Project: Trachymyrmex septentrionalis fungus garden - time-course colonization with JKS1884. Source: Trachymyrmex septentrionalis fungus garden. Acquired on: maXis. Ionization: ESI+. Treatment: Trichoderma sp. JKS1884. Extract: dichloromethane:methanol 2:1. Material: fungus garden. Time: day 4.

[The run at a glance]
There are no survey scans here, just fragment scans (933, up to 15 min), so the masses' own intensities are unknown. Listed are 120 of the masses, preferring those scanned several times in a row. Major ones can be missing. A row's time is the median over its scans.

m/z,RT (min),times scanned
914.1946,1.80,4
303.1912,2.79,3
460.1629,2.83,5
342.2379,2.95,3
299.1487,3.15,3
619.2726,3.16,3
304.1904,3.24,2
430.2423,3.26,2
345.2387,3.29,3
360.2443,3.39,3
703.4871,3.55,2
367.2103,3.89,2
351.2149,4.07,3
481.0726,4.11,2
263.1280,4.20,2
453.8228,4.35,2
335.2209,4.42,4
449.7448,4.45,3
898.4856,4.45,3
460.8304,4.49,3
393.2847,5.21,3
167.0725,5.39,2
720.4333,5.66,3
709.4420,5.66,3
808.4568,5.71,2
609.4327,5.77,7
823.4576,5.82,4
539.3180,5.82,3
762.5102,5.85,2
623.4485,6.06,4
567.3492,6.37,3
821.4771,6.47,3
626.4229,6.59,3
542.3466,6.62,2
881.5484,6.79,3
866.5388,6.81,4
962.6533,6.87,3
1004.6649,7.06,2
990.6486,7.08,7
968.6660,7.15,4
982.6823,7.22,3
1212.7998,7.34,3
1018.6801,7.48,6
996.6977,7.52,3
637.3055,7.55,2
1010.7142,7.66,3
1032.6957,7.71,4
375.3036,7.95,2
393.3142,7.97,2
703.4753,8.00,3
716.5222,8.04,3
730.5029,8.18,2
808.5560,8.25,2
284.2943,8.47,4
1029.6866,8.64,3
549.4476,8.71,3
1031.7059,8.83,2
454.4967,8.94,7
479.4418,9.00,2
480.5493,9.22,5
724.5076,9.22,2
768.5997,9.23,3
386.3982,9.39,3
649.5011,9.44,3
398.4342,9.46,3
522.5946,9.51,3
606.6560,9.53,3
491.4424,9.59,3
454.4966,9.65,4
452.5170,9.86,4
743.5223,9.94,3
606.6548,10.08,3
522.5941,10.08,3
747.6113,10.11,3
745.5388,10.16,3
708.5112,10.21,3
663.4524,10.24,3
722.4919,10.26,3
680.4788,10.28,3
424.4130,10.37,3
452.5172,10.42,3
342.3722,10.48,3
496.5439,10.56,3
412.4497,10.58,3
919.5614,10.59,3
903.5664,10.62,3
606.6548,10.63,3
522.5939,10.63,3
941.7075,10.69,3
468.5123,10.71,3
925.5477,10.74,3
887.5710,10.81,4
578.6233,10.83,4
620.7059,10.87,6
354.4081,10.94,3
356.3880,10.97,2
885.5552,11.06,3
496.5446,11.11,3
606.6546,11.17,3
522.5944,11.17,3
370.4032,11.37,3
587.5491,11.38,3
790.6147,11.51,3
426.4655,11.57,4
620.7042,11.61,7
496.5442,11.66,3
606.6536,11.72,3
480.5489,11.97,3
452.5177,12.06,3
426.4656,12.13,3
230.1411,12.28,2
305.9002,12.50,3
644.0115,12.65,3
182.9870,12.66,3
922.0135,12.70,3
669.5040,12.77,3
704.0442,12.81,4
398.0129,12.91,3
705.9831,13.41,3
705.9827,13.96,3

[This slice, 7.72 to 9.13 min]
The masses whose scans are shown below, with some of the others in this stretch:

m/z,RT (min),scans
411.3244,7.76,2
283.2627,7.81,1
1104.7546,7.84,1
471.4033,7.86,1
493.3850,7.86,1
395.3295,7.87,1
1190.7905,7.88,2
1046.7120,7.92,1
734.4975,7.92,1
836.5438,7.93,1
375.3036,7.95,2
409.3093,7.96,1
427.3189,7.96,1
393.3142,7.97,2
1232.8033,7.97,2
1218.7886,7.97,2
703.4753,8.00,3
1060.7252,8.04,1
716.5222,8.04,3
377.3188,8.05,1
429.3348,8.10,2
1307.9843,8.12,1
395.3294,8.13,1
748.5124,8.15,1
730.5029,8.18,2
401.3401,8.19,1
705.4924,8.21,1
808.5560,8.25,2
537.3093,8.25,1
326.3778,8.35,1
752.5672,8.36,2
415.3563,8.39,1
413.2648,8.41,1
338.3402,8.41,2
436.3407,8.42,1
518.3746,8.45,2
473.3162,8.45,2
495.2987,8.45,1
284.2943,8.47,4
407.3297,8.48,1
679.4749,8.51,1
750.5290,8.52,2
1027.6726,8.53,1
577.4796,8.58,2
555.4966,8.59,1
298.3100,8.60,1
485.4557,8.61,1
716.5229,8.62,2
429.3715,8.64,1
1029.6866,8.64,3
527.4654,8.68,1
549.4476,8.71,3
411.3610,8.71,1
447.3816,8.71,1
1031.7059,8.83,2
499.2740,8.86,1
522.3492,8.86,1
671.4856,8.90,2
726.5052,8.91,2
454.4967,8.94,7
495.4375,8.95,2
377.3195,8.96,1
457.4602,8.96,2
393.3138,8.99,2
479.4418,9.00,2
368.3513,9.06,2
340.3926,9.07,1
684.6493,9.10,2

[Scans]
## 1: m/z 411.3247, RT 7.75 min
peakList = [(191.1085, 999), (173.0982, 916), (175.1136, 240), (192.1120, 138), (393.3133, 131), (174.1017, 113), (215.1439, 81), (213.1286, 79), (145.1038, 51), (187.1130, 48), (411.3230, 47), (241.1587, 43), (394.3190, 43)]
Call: Likely formula C28H42O2 ([M+H]+, ion C28H43O2+). Confidence 0.97. Likely class: Steroids and steroid derivatives.
Ranked candidates:
  C=C(CCC(C)C1CCC2C3=C(CCC21C)C1(C)CCC(O)CC1=CC3=O)C(C)C as [M+H]+ (in silico) (0.18)
  Ergosterol peroxide, CC(C)C(C)C=CC(C)C1CCC2C1(C)CCC1C23C=CC2(CC(O)CCC12C)OO3 as [M+H-H2O]+ (0.13)
  none of these (0.69)
Assigned peaks:
  411.3230 precursor
  241.1587 C17H21O+
  215.1439 C15H19O+
  213.1286 C15H17O+
  191.1085 C12H15O2+
  187.1130 C13H15O+
  175.1136 C12H15O+
  173.0982 C12H13O+

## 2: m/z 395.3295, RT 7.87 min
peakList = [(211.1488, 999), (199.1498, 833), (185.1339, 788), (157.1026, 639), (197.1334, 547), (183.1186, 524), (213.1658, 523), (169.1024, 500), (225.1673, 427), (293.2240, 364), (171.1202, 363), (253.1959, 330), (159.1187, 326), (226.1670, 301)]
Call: Ion formula C28H43O+; adduct and structure open. Confidence 1.00.
Assigned peaks:
  253.1959 C19H25+
  213.1658 C16H21+
  211.1488 C16H19+
  199.1498 C15H19+
  197.1334 C15H17+
  185.1339 C14H17+
  183.1186 C14H15+
  169.1024 C13H13+
  159.1187 C12H15+
  157.1026 C12H13+

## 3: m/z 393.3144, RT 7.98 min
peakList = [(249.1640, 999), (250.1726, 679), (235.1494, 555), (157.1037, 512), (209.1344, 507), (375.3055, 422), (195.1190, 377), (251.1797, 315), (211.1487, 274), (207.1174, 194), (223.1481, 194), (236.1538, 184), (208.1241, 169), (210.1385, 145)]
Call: Best ion formula, uncertain: C28H41O+. Confidence 0.86.
Assigned peaks:
  375.3055 C28H39+ loss of H2O
  251.1797 C19H23+
  250.1726 C19H22+•
  249.1640 C19H21+
  235.1494 C18H19+
  223.1481 C17H19+
  211.1487 C16H19+
  209.1344 C16H17+
  207.1174 C16H15+
  195.1190 C15H15+

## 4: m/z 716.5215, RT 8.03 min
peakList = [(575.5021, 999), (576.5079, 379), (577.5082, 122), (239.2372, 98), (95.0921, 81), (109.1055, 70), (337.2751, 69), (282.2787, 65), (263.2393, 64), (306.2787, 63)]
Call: Lipid: PE 34:2 (C39H74NO8P, [M+H]+).
Assigned peaks:
  337.2751 C21H37O3+
  306.2787 C20H36NO+
  282.2787 C18H36NO+
  263.2393 C18H31O+
  239.2372 C16H31O+

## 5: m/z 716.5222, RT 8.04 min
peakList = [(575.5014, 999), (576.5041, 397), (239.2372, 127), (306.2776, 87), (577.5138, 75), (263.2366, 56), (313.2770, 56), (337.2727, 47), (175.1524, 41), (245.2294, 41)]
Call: PE 34:2, C39H74NO8P, [M+H]+; phosphatidylethanolamine by its class-specific fragments.
Assigned peaks:
  313.2770 C19H37O3+
  263.2366 C18H31O+
  239.2372 C16H31O+

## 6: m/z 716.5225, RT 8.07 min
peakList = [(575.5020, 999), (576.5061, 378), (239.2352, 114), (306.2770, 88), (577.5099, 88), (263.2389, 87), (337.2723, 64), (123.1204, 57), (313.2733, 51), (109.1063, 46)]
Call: PE 34:2, C39H74NO8P, [M+H]+; phosphatidylethanolamine by its class-specific fragments.
Assigned peaks:
  313.2733 C19H37O3+
  263.2389 C18H31O+

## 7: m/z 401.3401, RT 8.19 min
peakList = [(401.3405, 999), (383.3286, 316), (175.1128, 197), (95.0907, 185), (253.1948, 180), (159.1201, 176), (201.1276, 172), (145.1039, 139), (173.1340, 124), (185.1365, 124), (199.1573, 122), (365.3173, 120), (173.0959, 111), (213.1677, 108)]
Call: Ion formula C27H45O2+; adduct and structure open.

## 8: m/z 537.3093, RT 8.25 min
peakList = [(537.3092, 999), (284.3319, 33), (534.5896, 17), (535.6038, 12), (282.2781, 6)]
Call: Best ion formula, uncertain: C31H47NaO4P+. This ion alone may not settle the call.

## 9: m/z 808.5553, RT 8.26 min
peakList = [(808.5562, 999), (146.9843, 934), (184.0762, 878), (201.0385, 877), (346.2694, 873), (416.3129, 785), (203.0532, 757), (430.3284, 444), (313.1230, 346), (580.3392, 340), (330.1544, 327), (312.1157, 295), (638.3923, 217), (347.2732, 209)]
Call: Formula: undetermined. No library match.

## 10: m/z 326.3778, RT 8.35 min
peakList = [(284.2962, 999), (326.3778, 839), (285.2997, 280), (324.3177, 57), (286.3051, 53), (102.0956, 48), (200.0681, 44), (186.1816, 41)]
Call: Ion formula C22H48N+; adduct and structure open. This scan alone may not settle the call.

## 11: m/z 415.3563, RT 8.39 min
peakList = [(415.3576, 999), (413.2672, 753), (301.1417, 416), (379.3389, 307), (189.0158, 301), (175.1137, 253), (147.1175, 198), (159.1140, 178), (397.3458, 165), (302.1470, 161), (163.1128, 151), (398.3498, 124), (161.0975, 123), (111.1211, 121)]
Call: Best ion formula, uncertain: C28H47O2+.

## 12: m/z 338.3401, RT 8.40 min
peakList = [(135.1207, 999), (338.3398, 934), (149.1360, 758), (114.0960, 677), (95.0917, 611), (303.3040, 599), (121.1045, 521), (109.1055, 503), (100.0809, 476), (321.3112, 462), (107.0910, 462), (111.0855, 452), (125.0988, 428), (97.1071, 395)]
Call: Losses from the precursor: H2O + NH3 to 303.3040. Formula: undetermined. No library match.

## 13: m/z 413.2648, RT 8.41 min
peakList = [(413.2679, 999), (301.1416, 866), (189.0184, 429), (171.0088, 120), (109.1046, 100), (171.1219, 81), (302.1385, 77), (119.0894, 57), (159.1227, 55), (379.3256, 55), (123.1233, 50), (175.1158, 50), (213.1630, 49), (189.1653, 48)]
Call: Tentatively Dioctyl Phthalate, CCCCCCCCOC(=O)c1ccccc1C(=O)OCCCCCCCC or a related isomer (C24H38O4, [M+Na]+). Confidence 0.57.
Assigned peaks:
  413.2679 precursor
  301.1416 C16H22NaO4+
  189.1653 C14H21+

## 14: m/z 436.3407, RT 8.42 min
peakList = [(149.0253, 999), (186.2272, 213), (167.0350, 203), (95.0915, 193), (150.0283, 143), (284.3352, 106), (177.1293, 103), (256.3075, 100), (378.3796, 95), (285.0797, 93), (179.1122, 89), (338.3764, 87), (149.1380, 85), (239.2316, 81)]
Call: Ion formula C26H46NO4+; adduct and structure open.

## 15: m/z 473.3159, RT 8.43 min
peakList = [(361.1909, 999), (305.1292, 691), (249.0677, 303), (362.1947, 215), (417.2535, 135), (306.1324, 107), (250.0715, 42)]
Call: Formula candidates: C31H41N2O2+, score 0.31. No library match.

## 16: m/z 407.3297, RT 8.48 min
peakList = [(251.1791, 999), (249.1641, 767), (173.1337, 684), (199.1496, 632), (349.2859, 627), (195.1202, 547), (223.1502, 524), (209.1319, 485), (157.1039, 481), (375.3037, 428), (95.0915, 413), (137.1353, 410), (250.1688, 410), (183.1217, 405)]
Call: Best ion formula, uncertain: C29H43O+.

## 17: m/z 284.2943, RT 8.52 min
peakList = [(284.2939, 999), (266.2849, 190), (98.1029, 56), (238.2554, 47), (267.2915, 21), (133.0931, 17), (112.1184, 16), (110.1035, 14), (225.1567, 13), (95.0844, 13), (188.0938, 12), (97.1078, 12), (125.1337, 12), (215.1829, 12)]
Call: Losses from the precursor: H2O to 266.2849, C2H6O to 238.2554. Formula candidates: C18H38NO+, score 0.92. If right, neutral C18H37NO, [M+H]+. Under C18H38NO+: fragments: 266.2849 C18H36N+, 238.2554 C16H32N+, 125.1337 C9H17+. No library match.

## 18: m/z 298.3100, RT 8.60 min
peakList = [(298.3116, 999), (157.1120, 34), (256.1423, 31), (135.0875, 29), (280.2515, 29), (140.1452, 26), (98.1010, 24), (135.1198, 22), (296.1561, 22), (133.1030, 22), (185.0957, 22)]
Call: Likely formula C19H39NO ([M+H]+, ion C19H40NO+).

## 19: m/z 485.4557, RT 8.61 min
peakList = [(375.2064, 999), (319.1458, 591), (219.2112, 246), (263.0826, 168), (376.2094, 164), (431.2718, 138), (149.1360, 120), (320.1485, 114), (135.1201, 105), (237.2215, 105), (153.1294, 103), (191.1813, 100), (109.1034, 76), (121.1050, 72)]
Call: Likely formula C30H60O4 ([M+H]+, ion C30H61O4+). Some main peaks are unassigned, so the spectrum may be mixed.

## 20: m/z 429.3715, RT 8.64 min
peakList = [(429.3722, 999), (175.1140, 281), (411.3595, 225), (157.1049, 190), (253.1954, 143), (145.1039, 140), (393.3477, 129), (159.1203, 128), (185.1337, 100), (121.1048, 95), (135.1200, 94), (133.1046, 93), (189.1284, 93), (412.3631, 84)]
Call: Ion formula C29H49O2+; adduct and structure open.

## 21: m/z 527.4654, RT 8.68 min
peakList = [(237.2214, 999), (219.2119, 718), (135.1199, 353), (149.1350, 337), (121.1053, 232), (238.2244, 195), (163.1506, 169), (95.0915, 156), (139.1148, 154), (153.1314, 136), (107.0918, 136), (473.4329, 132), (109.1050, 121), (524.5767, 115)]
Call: Best ion formula, uncertain: C32H63O5+. This scan alone may not settle the call. Some main peaks are unassigned, so the spectrum may be mixed.

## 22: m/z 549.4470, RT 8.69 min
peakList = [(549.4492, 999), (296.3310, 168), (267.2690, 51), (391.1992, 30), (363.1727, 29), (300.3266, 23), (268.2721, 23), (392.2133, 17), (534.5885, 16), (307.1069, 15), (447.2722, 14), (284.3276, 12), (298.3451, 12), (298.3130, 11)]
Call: Ion formula C32H62NaO5+; adduct and structure open. This ion alone may not settle the call.

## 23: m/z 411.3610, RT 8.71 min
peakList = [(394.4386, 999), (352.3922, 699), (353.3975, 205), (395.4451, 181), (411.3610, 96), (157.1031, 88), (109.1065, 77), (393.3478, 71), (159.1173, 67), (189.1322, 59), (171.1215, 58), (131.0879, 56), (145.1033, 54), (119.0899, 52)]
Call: Best ion formula, uncertain: C29H47O+. This scan alone may not settle the call. Some main peaks are unassigned, so the spectrum may be mixed.

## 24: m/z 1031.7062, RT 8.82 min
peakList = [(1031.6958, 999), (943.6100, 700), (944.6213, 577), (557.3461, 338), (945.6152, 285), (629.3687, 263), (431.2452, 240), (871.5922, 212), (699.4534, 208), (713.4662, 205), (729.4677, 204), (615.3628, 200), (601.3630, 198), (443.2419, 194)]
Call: Best ion formula, uncertain: C61H101NaO9P+. This ion alone may not settle the call.

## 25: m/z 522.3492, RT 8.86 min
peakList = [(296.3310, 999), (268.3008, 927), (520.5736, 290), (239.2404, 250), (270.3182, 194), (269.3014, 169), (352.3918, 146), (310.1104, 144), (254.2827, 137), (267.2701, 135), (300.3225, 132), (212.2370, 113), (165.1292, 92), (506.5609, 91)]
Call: Small ions: 165.1292 C11H17O+. Formula: undetermined. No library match.

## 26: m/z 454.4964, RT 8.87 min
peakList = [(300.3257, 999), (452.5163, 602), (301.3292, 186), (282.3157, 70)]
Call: Best ion formula, uncertain: C30H64NO+. Confidence 0.81.
Assigned peaks:
  300.3257 C19H42NO+
  282.3157 C19H40N+

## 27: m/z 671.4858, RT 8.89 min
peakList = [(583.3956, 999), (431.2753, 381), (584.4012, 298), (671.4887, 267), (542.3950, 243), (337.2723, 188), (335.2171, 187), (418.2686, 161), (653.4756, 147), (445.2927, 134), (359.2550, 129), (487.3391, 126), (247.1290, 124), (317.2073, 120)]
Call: Best ion formula, uncertain: C39H68NaO7+. This ion alone may not settle the call.

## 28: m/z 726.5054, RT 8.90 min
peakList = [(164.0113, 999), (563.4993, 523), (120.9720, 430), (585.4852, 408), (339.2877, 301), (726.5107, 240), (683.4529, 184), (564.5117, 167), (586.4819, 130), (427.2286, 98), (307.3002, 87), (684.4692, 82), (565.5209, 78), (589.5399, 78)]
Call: phosphatidylethanolamine; PE 35:4; C40H72NO8P; [M+H]+. Sum composition; the individual chains are not resolved.
Assigned peaks:
  726.5107 precursor
  683.4529 C37H66NO8P+•
  565.5209 C36H69O4+
  427.2286 C22H36O6P+
  307.3002 C21H39O+
  164.0113 C4H7NO4P+

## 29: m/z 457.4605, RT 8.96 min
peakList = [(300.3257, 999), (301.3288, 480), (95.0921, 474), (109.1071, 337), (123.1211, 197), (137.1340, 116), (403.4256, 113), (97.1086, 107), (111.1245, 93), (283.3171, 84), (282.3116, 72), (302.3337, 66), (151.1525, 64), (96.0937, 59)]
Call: Best ion formula, uncertain: C29H61O3+. This ion alone may not settle the call. Some main peaks are unassigned, so the spectrum may be mixed.

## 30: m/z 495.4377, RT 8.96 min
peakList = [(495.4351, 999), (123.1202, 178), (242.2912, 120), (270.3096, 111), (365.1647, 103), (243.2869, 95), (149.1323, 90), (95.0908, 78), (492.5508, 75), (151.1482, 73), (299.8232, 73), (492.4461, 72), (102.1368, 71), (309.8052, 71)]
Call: Best ion formula, uncertain: C29H60NaO4+. This ion alone may not settle the call.

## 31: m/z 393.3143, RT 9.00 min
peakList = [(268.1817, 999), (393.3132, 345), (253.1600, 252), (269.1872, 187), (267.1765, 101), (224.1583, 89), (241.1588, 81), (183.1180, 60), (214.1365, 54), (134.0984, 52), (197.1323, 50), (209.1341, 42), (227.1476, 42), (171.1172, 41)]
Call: Best ion formula, uncertain: C28H41O+. This scan alone may not settle the call. Confidence 0.84.
Assigned peaks:
  393.3132 precursor
  268.1817 C19H24O+•
  267.1765 C19H23O+
  253.1600 C18H21O+
  241.1588 C17H21O+
  209.1341 C16H17+
  197.1323 C15H17+
  183.1180 C14H15+
  171.1172 C13H15+

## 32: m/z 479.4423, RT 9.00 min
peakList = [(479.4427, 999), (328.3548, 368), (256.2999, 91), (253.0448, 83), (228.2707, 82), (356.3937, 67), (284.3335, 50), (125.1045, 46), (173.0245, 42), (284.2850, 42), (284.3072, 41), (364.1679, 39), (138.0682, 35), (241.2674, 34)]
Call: Best ion formula, uncertain: C29H60NaO3+. This ion alone may not settle the call.

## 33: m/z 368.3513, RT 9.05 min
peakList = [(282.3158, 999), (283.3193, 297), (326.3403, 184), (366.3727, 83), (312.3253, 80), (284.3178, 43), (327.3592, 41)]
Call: Ion formula C23H46NO2+; adduct and structure open. This scan alone may not settle the call. Confidence 0.93.
Assigned peaks:
  282.3158 C19H40N+ loss of C4H6O2

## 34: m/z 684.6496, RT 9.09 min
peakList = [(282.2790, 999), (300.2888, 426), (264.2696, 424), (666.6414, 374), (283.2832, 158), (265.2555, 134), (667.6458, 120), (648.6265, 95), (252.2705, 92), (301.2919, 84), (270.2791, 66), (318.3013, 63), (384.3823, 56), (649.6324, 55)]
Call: Tentatively the lipid Cer 42:0;O4 (C42H85NO5, [M+H]+). Confidence 0.53.
Assigned peaks:
  666.6414 C42H84NO4+ loss of H2O
  318.3013 C18H40NO3+
  282.2790 C18H36NO+
  270.2791 C17H36NO+
  265.2555 C18H33O+
  264.2696 C18H34N+
  252.2705 C17H34N+

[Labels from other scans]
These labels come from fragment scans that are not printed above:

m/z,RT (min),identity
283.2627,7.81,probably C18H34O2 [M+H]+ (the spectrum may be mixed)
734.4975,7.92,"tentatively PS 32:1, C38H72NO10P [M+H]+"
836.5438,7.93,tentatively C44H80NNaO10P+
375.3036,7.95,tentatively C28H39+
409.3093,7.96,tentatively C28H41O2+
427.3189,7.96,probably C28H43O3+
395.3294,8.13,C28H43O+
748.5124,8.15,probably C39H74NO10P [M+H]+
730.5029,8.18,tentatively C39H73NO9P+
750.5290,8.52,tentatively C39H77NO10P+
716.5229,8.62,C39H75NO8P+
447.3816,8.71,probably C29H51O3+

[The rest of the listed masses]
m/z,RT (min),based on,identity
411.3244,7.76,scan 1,probably C28H42O2 [M+H]+
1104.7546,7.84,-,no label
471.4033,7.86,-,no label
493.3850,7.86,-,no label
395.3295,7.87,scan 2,C28H43O+
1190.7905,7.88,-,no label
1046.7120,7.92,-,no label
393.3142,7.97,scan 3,tentatively C28H41O+
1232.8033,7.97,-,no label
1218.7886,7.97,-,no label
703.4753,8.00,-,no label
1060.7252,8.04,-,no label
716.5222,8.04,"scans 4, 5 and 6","PE 34:2, C39H74NO8P [M+H]+"
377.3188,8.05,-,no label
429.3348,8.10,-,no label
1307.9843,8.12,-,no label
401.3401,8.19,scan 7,probably C27H45O2+
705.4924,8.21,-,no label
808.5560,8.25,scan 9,no label
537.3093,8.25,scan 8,tentatively C31H47NaO4P+
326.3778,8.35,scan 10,probably C22H48N+
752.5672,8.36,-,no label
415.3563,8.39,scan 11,tentatively C28H47O2+
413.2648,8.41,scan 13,"tentatively Dioctyl Phthalate or an isomer, C24H38O4 [M+Na]+, usually a lab contaminant"
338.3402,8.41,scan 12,no label
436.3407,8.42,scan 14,probably C26H46NO4+
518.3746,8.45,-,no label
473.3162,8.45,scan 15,no label
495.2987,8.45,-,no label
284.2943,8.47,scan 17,no label
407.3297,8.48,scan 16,tentatively C29H43O+
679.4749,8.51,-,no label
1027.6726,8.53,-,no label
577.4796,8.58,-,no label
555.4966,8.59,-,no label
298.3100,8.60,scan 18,probably C19H39NO [M+H]+
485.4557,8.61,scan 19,probably C30H60O4 [M+H]+ (the spectrum may be mixed)
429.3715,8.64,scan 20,probably C29H49O2+
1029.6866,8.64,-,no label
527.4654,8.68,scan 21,tentatively C32H63O5+ (the spectrum may be mixed)
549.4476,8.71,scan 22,probably C32H62NaO5+
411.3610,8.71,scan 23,tentatively C29H47O+ (the spectrum may be mixed)
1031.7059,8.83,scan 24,tentatively C61H101NaO9P+
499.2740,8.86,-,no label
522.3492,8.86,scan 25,no label
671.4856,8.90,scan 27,tentatively C39H68NaO7+
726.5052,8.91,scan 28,"PE 35:4, C40H72NO8P [M+H]+"
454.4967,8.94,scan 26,tentatively C30H64NO+
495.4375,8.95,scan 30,tentatively C29H60NaO4+
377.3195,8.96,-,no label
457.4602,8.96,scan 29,tentatively C29H61O3+ (the spectrum may be mixed)
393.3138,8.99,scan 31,tentatively C28H41O+
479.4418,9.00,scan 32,tentatively C29H60NaO3+
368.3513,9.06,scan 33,probably C23H46NO2+
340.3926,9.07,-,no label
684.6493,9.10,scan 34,"tentatively Cer 42:0;O4, C42H85NO5 [M+H]+"